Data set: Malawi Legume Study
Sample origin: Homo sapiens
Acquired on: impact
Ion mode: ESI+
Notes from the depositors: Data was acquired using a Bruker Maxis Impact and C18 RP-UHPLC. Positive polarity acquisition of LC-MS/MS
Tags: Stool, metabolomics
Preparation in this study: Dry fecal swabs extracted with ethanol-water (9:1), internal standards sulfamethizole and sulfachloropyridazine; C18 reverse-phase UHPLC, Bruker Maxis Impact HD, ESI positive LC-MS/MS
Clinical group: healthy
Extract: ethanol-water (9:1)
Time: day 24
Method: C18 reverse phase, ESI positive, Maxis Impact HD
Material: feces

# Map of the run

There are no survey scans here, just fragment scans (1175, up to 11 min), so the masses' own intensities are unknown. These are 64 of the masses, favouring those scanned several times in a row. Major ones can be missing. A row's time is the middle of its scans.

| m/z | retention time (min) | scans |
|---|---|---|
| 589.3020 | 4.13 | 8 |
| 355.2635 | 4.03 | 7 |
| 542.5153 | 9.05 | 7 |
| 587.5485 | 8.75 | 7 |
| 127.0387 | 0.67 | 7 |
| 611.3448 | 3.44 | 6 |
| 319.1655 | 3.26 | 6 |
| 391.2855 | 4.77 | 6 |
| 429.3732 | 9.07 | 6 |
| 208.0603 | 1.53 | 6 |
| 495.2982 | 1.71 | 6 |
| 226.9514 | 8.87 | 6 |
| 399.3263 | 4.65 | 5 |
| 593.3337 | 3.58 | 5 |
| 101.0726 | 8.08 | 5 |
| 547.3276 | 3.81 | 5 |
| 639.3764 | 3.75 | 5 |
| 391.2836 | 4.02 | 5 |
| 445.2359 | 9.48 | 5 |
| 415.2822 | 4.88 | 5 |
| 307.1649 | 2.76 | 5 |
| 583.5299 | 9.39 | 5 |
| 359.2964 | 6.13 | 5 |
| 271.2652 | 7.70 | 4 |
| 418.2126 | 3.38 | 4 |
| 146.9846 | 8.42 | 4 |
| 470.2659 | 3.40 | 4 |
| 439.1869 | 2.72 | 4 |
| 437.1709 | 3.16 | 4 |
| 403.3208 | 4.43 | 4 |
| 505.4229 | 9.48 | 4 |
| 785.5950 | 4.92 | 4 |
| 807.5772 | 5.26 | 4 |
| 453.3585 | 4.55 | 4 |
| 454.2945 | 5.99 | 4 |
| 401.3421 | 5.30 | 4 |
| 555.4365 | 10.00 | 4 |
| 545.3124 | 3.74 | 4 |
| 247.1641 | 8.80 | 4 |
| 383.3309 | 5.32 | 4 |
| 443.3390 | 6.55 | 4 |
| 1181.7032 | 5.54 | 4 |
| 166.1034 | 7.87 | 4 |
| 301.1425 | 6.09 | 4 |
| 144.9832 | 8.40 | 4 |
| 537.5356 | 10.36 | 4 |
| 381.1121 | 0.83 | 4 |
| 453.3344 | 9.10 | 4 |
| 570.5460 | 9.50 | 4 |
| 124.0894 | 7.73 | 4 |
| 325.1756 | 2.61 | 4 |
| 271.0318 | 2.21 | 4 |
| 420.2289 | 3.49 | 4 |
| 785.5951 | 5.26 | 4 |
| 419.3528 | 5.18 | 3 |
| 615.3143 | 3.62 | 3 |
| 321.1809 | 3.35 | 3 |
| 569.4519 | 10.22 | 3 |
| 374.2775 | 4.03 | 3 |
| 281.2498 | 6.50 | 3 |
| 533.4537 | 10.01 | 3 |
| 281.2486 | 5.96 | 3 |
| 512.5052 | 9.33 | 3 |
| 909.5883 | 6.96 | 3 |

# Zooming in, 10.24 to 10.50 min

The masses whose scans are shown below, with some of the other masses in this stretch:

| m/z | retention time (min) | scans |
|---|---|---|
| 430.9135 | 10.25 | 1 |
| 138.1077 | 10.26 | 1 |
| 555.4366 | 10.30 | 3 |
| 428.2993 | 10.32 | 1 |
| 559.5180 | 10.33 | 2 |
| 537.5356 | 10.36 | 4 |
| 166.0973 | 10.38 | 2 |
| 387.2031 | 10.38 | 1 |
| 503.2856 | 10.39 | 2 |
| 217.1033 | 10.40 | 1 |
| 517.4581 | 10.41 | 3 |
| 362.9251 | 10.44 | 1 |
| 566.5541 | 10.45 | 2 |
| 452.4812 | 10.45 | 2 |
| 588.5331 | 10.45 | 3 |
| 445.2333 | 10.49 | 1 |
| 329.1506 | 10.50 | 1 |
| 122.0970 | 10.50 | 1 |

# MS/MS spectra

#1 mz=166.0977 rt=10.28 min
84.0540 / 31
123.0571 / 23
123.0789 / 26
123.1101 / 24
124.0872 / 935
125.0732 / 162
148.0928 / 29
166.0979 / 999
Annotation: Ion formula probably C8H12N3O+. This scan alone may not settle the call.
Possible structures for C8H11N3O [M+H]+ (probability): 0.04 CC(=O)Nc1cnc(C)nc1C (in silico) | 0.04 N-(2,5-dimethylpyrimidin-4-yl)acetamide, CC(=O)Nc1nc(C)ncc1C (in silico) | 0.03 N-(4,6-dimethylpyrimidin-2-yl)acetamide, CC(=O)Nc1nc(C)cc(C)n1 | 0.03 1-(4,6-dimethyl-1,3,5-triazin-2-yl)propan-2-one, CC(=O)Cc1nc(C)nc(C)n1 | 0.86 not listed
Peaks: 166.0979: C8H12N3O+ (precursor) | 124.0872: C6H10N3+ (C2H2O lost)

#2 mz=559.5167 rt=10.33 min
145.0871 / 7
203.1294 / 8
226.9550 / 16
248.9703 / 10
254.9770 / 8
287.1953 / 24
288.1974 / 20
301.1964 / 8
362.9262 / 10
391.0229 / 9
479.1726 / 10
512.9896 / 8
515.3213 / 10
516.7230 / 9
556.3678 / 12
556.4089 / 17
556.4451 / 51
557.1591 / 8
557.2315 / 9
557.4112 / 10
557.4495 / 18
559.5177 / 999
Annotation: Ion formula probably C34H68N2NaO2+. Another ion of the same compound would help confirm this.

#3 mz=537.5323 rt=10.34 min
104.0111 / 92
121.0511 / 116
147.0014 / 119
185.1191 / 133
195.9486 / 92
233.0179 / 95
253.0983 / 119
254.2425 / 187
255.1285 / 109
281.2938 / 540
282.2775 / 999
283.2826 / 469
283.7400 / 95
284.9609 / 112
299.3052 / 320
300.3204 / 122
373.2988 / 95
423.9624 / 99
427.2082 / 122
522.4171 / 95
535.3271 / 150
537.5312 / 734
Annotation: Likely formula C34H68N2O2 ([M+H]+, ion C34H69N2O2+). This scan alone may not settle the call.
Possible structures for C34H68N2O2 [M+H]+ (probability): 0.18 N-[2-(hexadecanoylamino)ethyl]hexadecanamide, CCCCCCCCCCCCCCCC(=O)NCCNC(=O)CCCCCCCCCCCCCCC | 0.04 2-hexyl-N-[2-(2-hexyldecanoylamino)ethyl]decanamide, CCCCCCCCC(CCCCCC)C(=O)NCCNC(=O)C(CCCCCC)CCCCCCCC | 0.78 not listed
Peaks: 537.5312: C34H69N2O2+ (precursor) | 299.3052: C18H39N2O+ | 282.2775: C18H36NO+ | 281.2938: C18H37N2+

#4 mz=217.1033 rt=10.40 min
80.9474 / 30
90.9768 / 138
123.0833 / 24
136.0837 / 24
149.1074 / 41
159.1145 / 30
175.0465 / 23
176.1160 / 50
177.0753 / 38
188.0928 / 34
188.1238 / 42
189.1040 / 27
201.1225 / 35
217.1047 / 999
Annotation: Reads as inorganic or metal-containing ion. This scan alone may not settle the call.

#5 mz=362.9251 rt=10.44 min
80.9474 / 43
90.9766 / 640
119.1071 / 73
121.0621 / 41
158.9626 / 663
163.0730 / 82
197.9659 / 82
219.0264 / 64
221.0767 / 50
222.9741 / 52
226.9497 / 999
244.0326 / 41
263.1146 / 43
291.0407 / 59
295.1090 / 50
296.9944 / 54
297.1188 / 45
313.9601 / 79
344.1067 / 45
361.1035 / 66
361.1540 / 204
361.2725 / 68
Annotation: Reads as salt cluster ion.

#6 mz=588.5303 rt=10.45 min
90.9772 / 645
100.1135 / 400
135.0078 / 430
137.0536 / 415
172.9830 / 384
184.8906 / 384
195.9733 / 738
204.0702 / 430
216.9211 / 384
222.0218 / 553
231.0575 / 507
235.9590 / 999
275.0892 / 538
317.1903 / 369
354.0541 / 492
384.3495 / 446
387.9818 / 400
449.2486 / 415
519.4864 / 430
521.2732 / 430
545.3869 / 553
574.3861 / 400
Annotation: Ion formula probably C38H70NO3+. This scan alone may not settle the call.

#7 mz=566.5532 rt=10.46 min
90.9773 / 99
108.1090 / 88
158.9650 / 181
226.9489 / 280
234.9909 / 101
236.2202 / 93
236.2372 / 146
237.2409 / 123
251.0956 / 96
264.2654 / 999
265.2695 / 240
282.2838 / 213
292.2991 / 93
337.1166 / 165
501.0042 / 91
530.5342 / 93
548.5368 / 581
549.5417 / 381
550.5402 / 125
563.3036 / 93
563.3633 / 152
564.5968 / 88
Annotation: Composition C36H72NO3+; not identified further. Much of the strong signal is not assigned to this ion.

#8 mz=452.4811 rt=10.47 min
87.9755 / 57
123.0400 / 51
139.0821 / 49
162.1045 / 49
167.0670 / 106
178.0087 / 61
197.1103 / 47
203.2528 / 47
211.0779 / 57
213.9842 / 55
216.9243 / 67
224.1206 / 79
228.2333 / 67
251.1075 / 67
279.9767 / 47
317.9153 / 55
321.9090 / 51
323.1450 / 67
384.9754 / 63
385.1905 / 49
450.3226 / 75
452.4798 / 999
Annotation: Ion formula probably C30H62NO+. This scan alone may not settle the call.

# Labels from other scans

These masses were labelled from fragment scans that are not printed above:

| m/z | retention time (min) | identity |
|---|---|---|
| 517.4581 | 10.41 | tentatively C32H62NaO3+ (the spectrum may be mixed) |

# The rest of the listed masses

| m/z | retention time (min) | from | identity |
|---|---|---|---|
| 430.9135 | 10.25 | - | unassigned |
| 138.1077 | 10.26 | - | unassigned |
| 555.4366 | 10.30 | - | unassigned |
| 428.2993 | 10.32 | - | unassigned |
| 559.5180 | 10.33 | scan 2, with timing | probably [M+Na]+ of the molecule that gives 537.5356 (C34H68N2O2) |
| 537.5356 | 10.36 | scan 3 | probably C34H68N2O2 [M+H]+ |
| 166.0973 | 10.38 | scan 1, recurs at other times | tentatively C8H12N3O+ (perhaps background, or a peak's tail) |
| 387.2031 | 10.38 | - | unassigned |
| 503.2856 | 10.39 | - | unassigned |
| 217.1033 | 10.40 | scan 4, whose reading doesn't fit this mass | unassigned |
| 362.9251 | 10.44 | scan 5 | probably a salt cluster ion |
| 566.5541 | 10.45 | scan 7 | probably C36H72NO3+ (the spectrum may be mixed) |
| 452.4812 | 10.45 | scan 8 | tentatively C30H62NO+ |
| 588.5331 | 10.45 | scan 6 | tentatively C38H70NO3+ |
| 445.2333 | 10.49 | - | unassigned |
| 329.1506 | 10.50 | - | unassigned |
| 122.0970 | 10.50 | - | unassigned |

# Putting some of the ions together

- At 10.36 min, 2 masses probably come from one molecule, C34H68N2O2: 537.5356 [M+H]+ and 559.5180 [M+Na]+.